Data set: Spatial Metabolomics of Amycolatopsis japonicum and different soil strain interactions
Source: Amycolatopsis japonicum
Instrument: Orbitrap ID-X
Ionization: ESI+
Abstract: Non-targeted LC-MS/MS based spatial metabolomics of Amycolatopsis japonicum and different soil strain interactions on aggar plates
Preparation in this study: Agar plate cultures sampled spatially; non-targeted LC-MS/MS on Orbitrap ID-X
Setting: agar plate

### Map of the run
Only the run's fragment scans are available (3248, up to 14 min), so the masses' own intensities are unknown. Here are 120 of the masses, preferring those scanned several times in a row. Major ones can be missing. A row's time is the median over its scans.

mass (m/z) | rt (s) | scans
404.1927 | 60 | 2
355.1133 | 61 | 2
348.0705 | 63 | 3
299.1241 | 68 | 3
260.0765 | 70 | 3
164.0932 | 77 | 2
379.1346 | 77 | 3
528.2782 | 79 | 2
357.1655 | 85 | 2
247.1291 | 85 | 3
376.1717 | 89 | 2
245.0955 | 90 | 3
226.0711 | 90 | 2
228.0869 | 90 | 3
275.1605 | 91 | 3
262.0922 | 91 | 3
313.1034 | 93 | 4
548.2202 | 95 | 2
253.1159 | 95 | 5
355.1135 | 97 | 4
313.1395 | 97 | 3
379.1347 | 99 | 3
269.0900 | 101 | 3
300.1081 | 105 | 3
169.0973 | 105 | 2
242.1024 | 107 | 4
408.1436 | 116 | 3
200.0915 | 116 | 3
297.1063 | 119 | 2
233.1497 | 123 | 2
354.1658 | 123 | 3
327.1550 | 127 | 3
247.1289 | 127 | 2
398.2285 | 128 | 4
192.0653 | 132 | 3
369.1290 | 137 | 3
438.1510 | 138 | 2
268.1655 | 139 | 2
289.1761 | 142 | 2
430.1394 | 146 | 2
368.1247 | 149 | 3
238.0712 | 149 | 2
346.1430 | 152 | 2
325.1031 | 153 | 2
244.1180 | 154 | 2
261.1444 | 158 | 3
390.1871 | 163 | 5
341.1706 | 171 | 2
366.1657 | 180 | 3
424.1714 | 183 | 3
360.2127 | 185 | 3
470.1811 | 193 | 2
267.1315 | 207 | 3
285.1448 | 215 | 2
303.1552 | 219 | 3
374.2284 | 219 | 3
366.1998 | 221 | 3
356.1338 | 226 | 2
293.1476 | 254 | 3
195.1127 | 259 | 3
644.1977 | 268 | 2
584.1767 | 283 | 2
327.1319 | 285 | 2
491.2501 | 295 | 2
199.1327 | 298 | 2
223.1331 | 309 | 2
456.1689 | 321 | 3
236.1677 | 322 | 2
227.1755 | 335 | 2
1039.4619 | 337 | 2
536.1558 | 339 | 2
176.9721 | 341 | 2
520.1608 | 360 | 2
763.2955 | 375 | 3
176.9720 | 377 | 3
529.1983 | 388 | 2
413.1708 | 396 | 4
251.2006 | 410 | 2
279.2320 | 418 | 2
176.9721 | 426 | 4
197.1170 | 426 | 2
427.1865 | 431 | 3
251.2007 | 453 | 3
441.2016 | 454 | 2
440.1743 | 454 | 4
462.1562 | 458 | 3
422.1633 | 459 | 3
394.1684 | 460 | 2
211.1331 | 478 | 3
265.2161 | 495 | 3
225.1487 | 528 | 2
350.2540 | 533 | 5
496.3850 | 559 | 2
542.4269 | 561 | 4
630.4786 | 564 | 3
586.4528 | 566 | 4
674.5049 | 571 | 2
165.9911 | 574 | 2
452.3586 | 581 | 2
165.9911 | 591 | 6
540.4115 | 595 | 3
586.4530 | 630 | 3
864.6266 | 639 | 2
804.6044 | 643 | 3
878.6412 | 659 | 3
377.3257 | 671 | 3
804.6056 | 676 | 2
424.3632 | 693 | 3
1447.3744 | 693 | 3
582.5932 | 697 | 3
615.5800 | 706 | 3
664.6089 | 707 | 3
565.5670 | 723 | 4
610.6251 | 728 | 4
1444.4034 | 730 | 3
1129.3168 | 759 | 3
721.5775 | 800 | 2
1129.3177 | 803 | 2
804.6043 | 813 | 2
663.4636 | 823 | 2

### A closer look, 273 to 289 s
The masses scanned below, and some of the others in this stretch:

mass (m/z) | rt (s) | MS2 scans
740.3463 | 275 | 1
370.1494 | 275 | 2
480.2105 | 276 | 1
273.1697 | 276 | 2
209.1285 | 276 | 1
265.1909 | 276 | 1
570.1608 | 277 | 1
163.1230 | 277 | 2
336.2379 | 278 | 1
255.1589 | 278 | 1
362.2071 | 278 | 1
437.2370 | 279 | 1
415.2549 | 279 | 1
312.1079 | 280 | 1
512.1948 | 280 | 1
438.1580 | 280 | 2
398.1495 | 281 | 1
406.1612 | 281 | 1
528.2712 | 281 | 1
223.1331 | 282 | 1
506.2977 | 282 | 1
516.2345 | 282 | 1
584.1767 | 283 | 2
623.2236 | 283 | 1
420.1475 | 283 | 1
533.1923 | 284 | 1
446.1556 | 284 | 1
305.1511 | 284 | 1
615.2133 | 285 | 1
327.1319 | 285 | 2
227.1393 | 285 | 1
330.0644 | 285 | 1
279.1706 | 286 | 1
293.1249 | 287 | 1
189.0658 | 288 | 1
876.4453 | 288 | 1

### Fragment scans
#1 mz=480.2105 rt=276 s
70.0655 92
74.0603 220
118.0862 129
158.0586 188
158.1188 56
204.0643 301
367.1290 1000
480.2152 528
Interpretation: Fragments with one fitting formula: 118.0862 C5H12NO2+, 74.0603 C3H8NO+, 70.0655 C4H8N+.

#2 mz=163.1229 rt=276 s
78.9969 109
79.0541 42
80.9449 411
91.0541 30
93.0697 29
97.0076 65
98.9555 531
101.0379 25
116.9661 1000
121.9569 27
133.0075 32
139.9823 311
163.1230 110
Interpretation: The ion is C10H15N2+. Possibly formed in the source. Some main peaks are unassigned, so the spectrum may be mixed.

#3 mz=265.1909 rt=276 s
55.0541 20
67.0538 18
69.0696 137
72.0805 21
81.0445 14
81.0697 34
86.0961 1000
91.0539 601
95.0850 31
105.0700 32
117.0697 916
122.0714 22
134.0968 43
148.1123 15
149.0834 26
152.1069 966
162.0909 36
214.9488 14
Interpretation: The ion is C15H25N2O2+.
Fragment ions: m/z 152.1069 C9H14NO+ | m/z 134.0968 C9H12N+ | m/z 117.0697 C9H9+ | m/z 91.0539 C7H7+ | m/z 86.0961 C5H12N+ | m/z 69.0696 C5H9+

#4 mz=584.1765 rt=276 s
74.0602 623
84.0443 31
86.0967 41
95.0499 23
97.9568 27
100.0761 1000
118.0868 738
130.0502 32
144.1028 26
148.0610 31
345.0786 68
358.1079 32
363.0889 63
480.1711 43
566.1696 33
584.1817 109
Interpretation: Fragments with one fitting formula: 100.0761 C5H10NO+, 74.0602 C3H8NO+.

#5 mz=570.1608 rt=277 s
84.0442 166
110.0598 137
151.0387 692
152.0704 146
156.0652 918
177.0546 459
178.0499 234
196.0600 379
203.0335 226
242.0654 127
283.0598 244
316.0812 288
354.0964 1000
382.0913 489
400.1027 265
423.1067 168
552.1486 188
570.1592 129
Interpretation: The ion is C28H28NO12+.
Fragment ions: m/z 570.1592 C28H28NO12+ (precursor) | m/z 552.1486 C28H26NO11+ loss of H2O | m/z 423.1067 C23H19O8+ | m/z 400.1027 C20H18NO8+ | m/z 382.0913 C20H16NO7+ | m/z 354.0964 C19H16NO6+ | m/z 316.0812 C16H14NO6+ | m/z 283.0598 C16H11O5+ | m/z 242.0654 C10H12NO6+ | m/z 203.0335 C11H7O4+ | m/z 196.0600 C9H10NO4+ | m/z 178.0499 C9H8NO3+ | m/z 177.0546 C10H9O3+ | m/z 156.0652 C7H10NO3+ | m/z 152.0704 C8H10NO2+ | m/z 151.0387 C8H7O3+ | m/z 110.0598 C6H8NO+ | m/z 84.0442 C4H6NO+

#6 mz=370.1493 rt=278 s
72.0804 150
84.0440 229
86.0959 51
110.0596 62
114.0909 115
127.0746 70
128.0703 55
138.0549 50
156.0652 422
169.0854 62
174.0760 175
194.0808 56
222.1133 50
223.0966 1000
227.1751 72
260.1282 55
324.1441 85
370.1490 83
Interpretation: The ion is C17H24NO8+.
Fragment ions: m/z 370.1490 C17H24NO8+ (precursor) | m/z 324.1441 C16H22NO6+ loss of CH2O2 | m/z 260.1282 C15H18NO3+ | m/z 223.0966 C12H15O4+ | m/z 194.0808 C10H12NO3+ | m/z 174.0760 C7H12NO4+ | m/z 169.0854 C9H13O3+ | m/z 156.0652 C7H10NO3+ | m/z 138.0549 C7H8NO2+ | m/z 128.0703 C6H10NO2+ | m/z 127.0746 C7H11O2+ | m/z 114.0909 C6H12NO+ | m/z 110.0596 C6H8NO+ | m/z 86.0959 C5H12N+ | m/z 84.0440 C4H6NO+ | m/z 72.0804 C4H10N+

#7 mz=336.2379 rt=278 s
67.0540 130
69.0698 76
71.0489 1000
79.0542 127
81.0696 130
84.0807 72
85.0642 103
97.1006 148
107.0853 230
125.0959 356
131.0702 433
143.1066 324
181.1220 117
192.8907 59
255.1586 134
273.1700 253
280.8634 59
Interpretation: The ion is C16H34NO6+.
Fragment ions: m/z 273.1700 C14H25O5+ | m/z 255.1586 C14H23O4+ | m/z 181.1220 C11H17O2+ | m/z 143.1066 C8H15O2+ | m/z 131.0702 C6H11O3+ | m/z 125.0959 C8H13O+ | m/z 107.0853 C8H11+ | m/z 97.1006 C7H13+ | m/z 85.0642 C5H9O+ | m/z 81.0696 C6H9+ | m/z 79.0542 C6H7+ | m/z 71.0489 C4H7O+ | m/z 69.0698 C5H9+ | m/z 67.0540 C5H7+

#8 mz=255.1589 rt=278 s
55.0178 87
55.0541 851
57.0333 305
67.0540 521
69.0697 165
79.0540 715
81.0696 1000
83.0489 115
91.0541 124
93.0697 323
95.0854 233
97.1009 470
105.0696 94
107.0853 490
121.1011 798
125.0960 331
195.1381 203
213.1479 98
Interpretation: Level 3: related to the [M+H-H2O]+ ion of 2-[(2R,5S)-5-[(2S)-2-hydroxybutyl]oxolan-2-yl]propanoic acid, CCC(O)CC1CCC(C(C)C(=O)O)O1, with +C3H4O (+56.0262 Da). 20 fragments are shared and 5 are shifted. That gives C14H23O4+. The scaffold is a hypothesis.
Fragment ions: m/z 195.1381 C12H19O2+ loss of C2H4O2 | m/z 125.0960 C8H13O+ | m/z 121.1011 C9H13+ | m/z 107.0853 C8H11+ | m/z 105.0696 C8H9+ | m/z 97.1009 C7H13+ | m/z 95.0854 C7H11+ | m/z 93.0697 C7H9+ | m/z 91.0541 C7H7+ | m/z 83.0489 C5H7O+ | m/z 81.0696 C6H9+ | m/z 79.0540 C6H7+ | m/z 69.0697 C5H9+ | m/z 67.0540 C5H7+ | m/z 57.0333 C3H5O+ | m/z 55.0541 C4H7+ | m/z 55.0178 C3H3O+

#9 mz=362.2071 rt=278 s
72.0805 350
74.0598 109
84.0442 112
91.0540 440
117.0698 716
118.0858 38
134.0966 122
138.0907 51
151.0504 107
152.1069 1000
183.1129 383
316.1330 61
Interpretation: Ion C19H28N3O4+, likely [M+H]+ of C19H27N3O4; structure open.
Fragment ions: m/z 183.1129 C9H15N2O2+ | m/z 152.1069 C9H14NO+ | m/z 151.0504 C7H7N2O2+ | m/z 138.0907 C8H12NO+ | m/z 134.0966 C9H12N+ | m/z 117.0698 C9H9+ | m/z 91.0540 C7H7+ | m/z 84.0442 C4H6NO+ | m/z 74.0598 C3H8NO+ | m/z 72.0805 C4H10N+

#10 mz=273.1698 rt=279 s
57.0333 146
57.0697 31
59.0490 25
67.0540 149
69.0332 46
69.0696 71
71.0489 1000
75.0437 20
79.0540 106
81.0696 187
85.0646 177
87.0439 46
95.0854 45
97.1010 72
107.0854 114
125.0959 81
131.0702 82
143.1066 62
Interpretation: The ion is C14H25O5+.
Fragment ions: m/z 143.1066 C8H15O2+ | m/z 131.0702 C6H11O3+ | m/z 125.0959 C8H13O+ | m/z 107.0854 C8H11+ | m/z 97.1010 C7H13+ | m/z 95.0854 C7H11+ | m/z 87.0439 C4H7O2+ | m/z 85.0646 C5H9O+ | m/z 81.0696 C6H9+ | m/z 79.0540 C6H7+ | m/z 71.0489 C4H7O+ | m/z 69.0696 C5H9+ | m/z 69.0332 C4H5O+ | m/z 67.0540 C5H7+ | m/z 57.0333 C3H5O+

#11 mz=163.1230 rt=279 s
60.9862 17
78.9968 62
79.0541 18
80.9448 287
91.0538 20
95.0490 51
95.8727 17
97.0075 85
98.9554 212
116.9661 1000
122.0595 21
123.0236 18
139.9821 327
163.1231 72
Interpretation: Tentative composition C10H15N2+. Possibly formed in the source. Some main peaks are unassigned, so the spectrum may be mixed.

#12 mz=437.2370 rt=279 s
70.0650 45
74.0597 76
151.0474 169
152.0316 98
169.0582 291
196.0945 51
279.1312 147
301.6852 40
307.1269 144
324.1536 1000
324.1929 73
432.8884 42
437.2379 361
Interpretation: Ion C19H34N4NaO6+, likely [M+Na]+ of C19H34N4O6; structure open. Another ion of the same compound would help confirm this.
Fragment ions: m/z 437.2379 C19H34N4NaO6+ (precursor) | m/z 307.1269 C13H20N2NaO5+ | m/z 279.1312 C12H20N2NaO4+ | m/z 196.0945 C8H15NNaO3+ | m/z 169.0582 C5H10N2NaO3+ | m/z 152.0316 C5H7NNaO3+ | m/z 151.0474 C5H8N2NaO2+ | m/z 74.0597 C3H8NO+ | m/z 70.0650 C4H8N+

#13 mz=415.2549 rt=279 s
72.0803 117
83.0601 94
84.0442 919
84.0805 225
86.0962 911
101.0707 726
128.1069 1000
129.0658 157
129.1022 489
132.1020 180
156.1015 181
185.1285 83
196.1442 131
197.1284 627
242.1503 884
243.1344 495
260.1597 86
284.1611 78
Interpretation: Appears at about the same time as scan 12, and the two masses fit one molecule, C19H34N4O6, as [M+Na]+ there and [M+H]+ here. That would make the ion C19H35N4O6+.
Fragment ions: m/z 260.1597 C11H22N3O4+ | m/z 243.1344 C11H19N2O4+ | m/z 242.1503 C11H20N3O3+ | m/z 197.1284 C10H17N2O2+ | m/z 196.1442 C10H18N3O+ | m/z 185.1285 C9H17N2O2+ | m/z 156.1015 C8H14NO2+ | m/z 132.1020 C6H14NO2+ | m/z 129.1022 C6H13N2O+ | m/z 129.0658 C5H9N2O2+ | m/z 128.1069 C7H14NO+ | m/z 101.0707 C4H9N2O+ | m/z 86.0962 C5H12N+ | m/z 84.0805 C5H10N+ | m/z 84.0442 C4H6NO+ | m/z 83.0601 C4H7N2+ | m/z 72.0803 C4H10N+

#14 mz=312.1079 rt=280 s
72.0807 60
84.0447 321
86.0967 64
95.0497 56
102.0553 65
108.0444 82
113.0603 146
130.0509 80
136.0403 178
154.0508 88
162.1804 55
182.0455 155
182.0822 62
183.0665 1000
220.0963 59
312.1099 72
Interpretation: Fragments with one fitting formula: 108.0444 C6H6NO+, 102.0553 C4H8NO2+, 86.0967 C5H12N+, 84.0447 C4H6NO+, 72.0807 C4H10N+.

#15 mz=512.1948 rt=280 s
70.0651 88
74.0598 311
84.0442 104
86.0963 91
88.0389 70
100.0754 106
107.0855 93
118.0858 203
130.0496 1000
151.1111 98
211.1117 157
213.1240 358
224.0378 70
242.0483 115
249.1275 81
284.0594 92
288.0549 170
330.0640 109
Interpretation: Ion C24H34NO9S+, likely [M+H]+ of C24H33NO9S; structure open.
Fragment ions: m/z 330.0640 C13H16NO7S+ | m/z 284.0594 C12H14NO5S+ | m/z 249.1275 C18H17O+ | m/z 242.0483 C10H12NO4S+ | m/z 224.0378 C10H10NO3S+ | m/z 211.1117 C15H15O+ | m/z 151.1111 C10H15O+ | m/z 130.0496 C5H8NO3+ | m/z 118.0858 C5H12NO2+ | m/z 107.0855 C8H11+ | m/z 100.0754 C5H10NO+ | m/z 88.0389 C3H6NO2+ | m/z 86.0963 C5H12N+ | m/z 84.0442 C4H6NO+ | m/z 74.0598 C3H8NO+ | m/z 70.0651 C4H8N+

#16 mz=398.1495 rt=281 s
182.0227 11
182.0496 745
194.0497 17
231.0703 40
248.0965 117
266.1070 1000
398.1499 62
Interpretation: Likely 2-Methylthioribosyl-trans-zeatin, CSc1nc(NCC=C(C)CO)c2ncn(C3OC(CO)C(O)C3O)c2n1 (C16H23N5O5S, [M+H]+).
Fragment ions: m/z 398.1499 C16H24N5O5S+ (precursor) | m/z 266.1070 C11H16N5OS+ | m/z 248.0965 C11H14N5S+ | m/z 182.0496 C6H8N5S+
Ranked candidates for C16H23N5O5S [M+H]+: 2-Methylthioribosyl-trans-zeatin, CSc1nc(NCC=C(C)CO)c2ncn(C3OC(CO)C(O)C3O)c2n1: 0.71 | not listed: 0.29

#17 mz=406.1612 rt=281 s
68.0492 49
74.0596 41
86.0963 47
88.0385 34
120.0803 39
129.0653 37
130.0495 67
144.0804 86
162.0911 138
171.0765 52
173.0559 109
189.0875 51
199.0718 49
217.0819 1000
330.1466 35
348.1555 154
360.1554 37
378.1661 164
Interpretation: The ion is C19H24N3O7+.
Fragment ions: m/z 378.1661 C18H24N3O6+ loss of CO | m/z 348.1555 C17H22N3O5+ loss of C2H2O2 | m/z 217.0819 C8H13N2O5+ | m/z 199.0718 C8H11N2O4+ | m/z 189.0875 C7H13N2O4+ | m/z 173.0559 C6H9N2O4+ | m/z 171.0765 C7H11N2O3+ | m/z 162.0911 C10H12NO+ | m/z 144.0804 C10H10N+ | m/z 130.0495 C5H8NO3+ | m/z 86.0963 C5H12N+ | m/z 74.0596 C3H8NO+ | m/z 68.0492 C4H6N+

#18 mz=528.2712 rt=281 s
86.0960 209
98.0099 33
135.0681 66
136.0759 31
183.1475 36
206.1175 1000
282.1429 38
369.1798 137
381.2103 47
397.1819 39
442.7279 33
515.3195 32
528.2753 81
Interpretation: Tentative composition C28H38N3O7+. This scan alone may not settle the call.
Fragment ions: m/z 528.2753 C28H38N3O7+ (precursor) | m/z 369.1798 C21H25N2O4+ | m/z 206.1175 C12H16NO2+ | m/z 86.0960 C5H12N+
Ranked candidates for C28H37N3O7 [M+H]+: CCN(C(=O)C(Cc1ccccc1)NC(=O)OC(C)(C)C)C(C(=O)NCC(=O)OC)c1ccc(O)c(C)c1: 0.11 | not listed: 0.89

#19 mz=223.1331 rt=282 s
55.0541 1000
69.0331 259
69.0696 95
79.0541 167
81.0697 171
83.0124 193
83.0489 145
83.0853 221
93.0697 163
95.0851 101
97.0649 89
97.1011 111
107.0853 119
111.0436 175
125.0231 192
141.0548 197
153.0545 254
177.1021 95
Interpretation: The ion is C13H19O3+.
Fragment ions: m/z 153.0545 C8H9O3+ loss of C5H10 | m/z 141.0548 C7H9O3+ loss of C6H10 | m/z 125.0231 C6H5O3+ loss of C7H14 | m/z 111.0436 C6H7O2+ | m/z 107.0853 C8H11+ | m/z 97.1011 C7H13+ | m/z 97.0649 C6H9O+ | m/z 95.0851 C7H11+ | m/z 93.0697 C7H9+ | m/z 83.0853 C6H11+ | m/z 83.0489 C5H7O+ | m/z 83.0124 C4H3O2+ | m/z 81.0697 C6H9+ | m/z 79.0541 C6H7+ | m/z 69.0696 C5H9+ | m/z 69.0331 C4H5O+ | m/z 55.0541 C4H7+

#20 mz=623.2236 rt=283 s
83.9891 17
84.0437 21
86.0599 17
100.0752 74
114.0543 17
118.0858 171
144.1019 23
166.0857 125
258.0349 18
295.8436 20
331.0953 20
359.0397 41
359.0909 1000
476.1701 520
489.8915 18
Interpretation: Fragments with one fitting formula: 118.0858 C5H12NO2+, 100.0752 C5H10NO+. Ranked ion formulas (unconfirmed): C32H35N2O11+, score 0.31.

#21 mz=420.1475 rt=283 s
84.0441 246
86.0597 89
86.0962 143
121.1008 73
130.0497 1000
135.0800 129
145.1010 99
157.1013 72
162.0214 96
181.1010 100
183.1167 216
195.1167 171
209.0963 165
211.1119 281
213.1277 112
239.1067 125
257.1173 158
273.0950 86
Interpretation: Ion C21H26NO6S+, likely [M+H]+ of C21H25NO6S; structure open. Likely class: Carboxylic acids and derivatives.
Fragment ions: m/z 273.0950 C16H17O2S+ | m/z 257.1173 C16H17O3+ | m/z 239.1067 C16H15O2+ | m/z 213.1277 C15H17O+ | m/z 211.1119 C15H15O+ | m/z 209.0963 C15H13O+ | m/z 195.1167 C15H15+ | m/z 183.1167 C14H15+ | m/z 181.1010 C14H13+ | m/z 162.0214 C5H8NO3S+ | m/z 157.1013 C12H13+ | m/z 145.1010 C11H13+ | m/z 135.0800 C9H11O+ | m/z 130.0497 C5H8NO3+ | m/z 121.1008 C9H13+ | m/z 86.0962 C5H12N+ | m/z 86.0597 C4H8NO+ | m/z 84.0441 C4H6NO+

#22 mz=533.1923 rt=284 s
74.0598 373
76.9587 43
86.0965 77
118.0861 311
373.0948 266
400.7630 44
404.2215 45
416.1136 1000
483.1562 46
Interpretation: Fragments with one fitting formula: 118.0861 C5H12NO2+, 86.0965 C5H12N+, 74.0598 C3H8NO+. Ranked ion formulas (unconfirmed): C29H29N2O8+, score 0.42.

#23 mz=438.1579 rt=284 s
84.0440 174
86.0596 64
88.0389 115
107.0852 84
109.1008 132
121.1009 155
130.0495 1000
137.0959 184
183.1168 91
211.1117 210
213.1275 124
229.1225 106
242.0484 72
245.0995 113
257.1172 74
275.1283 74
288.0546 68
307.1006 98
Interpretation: Ion C21H28NO7S+, likely [M+H]+ of C21H27NO7S; structure open.
Fragment ions: m/z 307.1006 C16H19O4S+ | m/z 275.1283 C16H19O4+ | m/z 257.1172 C16H17O3+ | m/z 245.0995 C15H17OS+ | m/z 242.0484 C10H12NO4S+ | m/z 229.1225 C15H17O2+ | m/z 213.1275 C15H17O+ | m/z 211.1117 C15H15O+ | m/z 183.1168 C14H15+ | m/z 137.0959 C9H13O+ | m/z 130.0495 C5H8NO3+ | m/z 121.1009 C9H13+ | m/z 109.1008 C8H13+ | m/z 107.0852 C8H11+ | m/z 88.0389 C3H6NO2+ | m/z 86.0596 C4H8NO+ | m/z 84.0440 C4H6NO+

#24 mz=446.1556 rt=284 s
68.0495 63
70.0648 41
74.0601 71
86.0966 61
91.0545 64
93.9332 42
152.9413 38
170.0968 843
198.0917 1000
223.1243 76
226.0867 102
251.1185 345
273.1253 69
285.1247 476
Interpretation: Ranked ion formulas (unconfirmed): C21H24N3O8+, score 0.72; C17H30NNaO9P+, score 0.24. Top candidate: [M+H]+ of C21H23N3O8. If C21H24N3O8+: fragments: 251.1185 C16H15N2O+, 226.0867 C14H12NO2+, 198.0917 C13H12NO+, 170.0968 C12H12N+, 91.0545 C7H7+, 86.0966 C5H12N+, 74.0601 C3H8NO+, 70.0648 C4H8N+, 68.0495 C4H6N+.

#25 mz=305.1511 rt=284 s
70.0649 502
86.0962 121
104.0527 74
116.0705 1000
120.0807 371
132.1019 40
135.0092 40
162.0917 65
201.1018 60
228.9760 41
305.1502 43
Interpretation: [M+H]+ of C16H20N2O4; probably CC(=O)NC(Cc1ccccc1)C(=O)N1CCCC1C(=O)O or a near isomer. Likely class: Carboxylic acids and derivatives.
Fragment ions: m/z 305.1502 C16H21N2O4+ (precursor) | m/z 201.1018 C12H13N2O+ | m/z 162.0917 C10H12NO+ | m/z 120.0807 C8H10N+ | m/z 116.0705 C5H10NO2+ | m/z 86.0962 C5H12N+ | m/z 70.0649 C4H8N+

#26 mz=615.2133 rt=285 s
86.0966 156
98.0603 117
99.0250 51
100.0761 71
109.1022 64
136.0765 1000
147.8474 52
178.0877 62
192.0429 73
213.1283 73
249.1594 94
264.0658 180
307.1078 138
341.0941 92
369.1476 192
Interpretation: Fragments with one fitting formula: 100.0761 C5H10NO+, 98.0603 C5H8NO+, 86.0966 C5H12N+.

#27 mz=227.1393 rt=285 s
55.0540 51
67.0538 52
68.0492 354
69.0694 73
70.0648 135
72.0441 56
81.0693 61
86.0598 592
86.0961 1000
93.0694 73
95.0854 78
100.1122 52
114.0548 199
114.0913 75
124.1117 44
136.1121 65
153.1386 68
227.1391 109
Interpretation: Formula C11H18N2O3, ion [M+H]+. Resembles cyclo(L-Leu-L-4-Hyp) (O=C1C(CC(C)C)NC(=O)C2CC(O)CN12) but not peak for peak; possibly an isomer.
Fragment ions: m/z 227.1391 C11H19N2O3+ (precursor) | m/z 153.1386 C9H17N2+ loss of C2H2O3 | m/z 136.1121 C9H14N+ loss of C2H5NO3 | m/z 124.1117 C8H14N+ | m/z 114.0913 C6H12NO+ | m/z 114.0548 C5H8NO2+ | m/z 93.0694 C7H9+ | m/z 86.0961 C5H12N+ | m/z 86.0598 C4H8NO+ | m/z 81.0693 C6H9+ | m/z 72.0441 C3H6NO+ | m/z 70.0648 C4H8N+ | m/z 69.0694 C5H9+ | m/z 68.0492 C4H6N+ | m/z 67.0538 C5H7+

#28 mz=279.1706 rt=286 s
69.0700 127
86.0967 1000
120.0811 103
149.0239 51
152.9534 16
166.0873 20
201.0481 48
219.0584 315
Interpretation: Ion C15H23N2O3+, likely [M+H]+ of C15H22N2O3; structure open. Likely class: Carboxylic acids and derivatives.
Fragment ions: m/z 149.0239 C8H5O3+ | m/z 120.0811 C8H10N+ | m/z 86.0967 C5H12N+ | m/z 69.0700 C5H9+
Ranked candidates for C15H22N2O3 [M+H]+: H-Ile-Phe, CCC(C)C(N)C(=O)NC(Cc1ccccc1)C(=O)O: 0.17 | H-Leu-Phe-OH, CC(C)CC(N)C(=O)NC(Cc1ccccc1)C(=O)O: 0.06 | not listed: 0.77

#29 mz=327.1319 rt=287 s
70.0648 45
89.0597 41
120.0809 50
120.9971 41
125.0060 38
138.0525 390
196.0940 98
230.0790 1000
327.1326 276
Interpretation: Comes out with scan 25, and the two masses fit one molecule, C16H20N2O4, as [M+H]+ there and [M+Na]+ here. [M+Na]+ of C16H20N2O4; probably CC(=O)NC(Cc1ccccc1)C(=O)N1CCCC1C(=O)O or a near isomer.
Fragment ions: m/z 327.1326 C16H20N2NaO4+ (precursor) | m/z 230.0790 C11H13NNaO3+ loss of C5H7NO | m/z 196.0940 C8H15NNaO3+ | m/z 138.0525 C5H9NNaO2+ | m/z 120.0809 C8H10N+ | m/z 70.0648 C4H8N+

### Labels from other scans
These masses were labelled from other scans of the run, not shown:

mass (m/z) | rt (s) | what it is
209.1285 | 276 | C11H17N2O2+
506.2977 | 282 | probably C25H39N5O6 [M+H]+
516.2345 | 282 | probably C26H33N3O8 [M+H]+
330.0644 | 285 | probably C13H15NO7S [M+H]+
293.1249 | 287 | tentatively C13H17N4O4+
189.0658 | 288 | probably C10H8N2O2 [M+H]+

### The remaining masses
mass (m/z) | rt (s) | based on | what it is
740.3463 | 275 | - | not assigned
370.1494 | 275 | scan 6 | C17H24NO8+
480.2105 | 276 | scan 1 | not assigned
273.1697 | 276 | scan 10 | C14H25O5+
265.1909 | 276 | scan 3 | C15H25N2O2+
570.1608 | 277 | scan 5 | C28H28NO12+
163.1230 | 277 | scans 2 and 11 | probably C10H15N2+ (the spectrum may be mixed)
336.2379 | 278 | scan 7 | C16H34NO6+
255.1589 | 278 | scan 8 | C14H23O4+
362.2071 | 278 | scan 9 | probably C19H27N3O4 [M+H]+
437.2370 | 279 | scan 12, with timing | probably [M+Na]+ of the molecule that gives 415.2549 (C19H34N4O6)
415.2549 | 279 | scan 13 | probably C19H34N4O6 [M+H]+
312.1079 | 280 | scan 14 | not assigned
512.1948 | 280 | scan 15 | probably C24H33NO9S [M+H]+
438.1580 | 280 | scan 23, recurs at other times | probably C21H27NO7S [M+H]+ (perhaps background, or a peak's tail)
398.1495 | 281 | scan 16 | likely 2-Methylthioribosyl-trans-zeatin, C16H23N5O5S [M+H]+
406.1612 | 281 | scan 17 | C19H24N3O7+
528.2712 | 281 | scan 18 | tentatively C28H38N3O7+
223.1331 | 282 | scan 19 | C13H19O3+
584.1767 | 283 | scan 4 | not assigned
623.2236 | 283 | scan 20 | not assigned
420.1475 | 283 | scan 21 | probably C21H25NO6S [M+H]+
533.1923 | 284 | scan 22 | not assigned
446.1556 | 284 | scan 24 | not assigned
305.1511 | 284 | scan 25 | likely CC(=O)NC(Cc1ccccc1)C(=O)N1CCCC1C(=O)O or an isomer, C16H20N2O4 [M+H]+
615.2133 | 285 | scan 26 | not assigned
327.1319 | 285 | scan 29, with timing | probably [M+Na]+ of the molecule that gives 305.1511 (likely CC(=O)NC(Cc1ccccc1)C(=O)N1CCCC1C(=O)O or an isomer)
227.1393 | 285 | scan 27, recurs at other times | tentatively cyclo(L-Leu-L-4-Hyp) or an isomer, C11H18N2O3 [M+H]+ (perhaps background, or a peak's tail)
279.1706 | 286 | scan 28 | probably C15H22N2O3 [M+H]+
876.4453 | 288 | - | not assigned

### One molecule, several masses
- At 279 s, 2 masses probably come from one molecule, C19H34N4O6: 415.2549 [M+H]+ and 437.2370 [M+Na]+.
- At 284 s, 2 masses probably come from one molecule, likely CC(=O)NC(Cc1ccccc1)C(=O)N1CCCC1C(=O)O or an isomer (C16H20N2O4): 305.1511 [M+H]+ and 327.1319 [M+Na]+.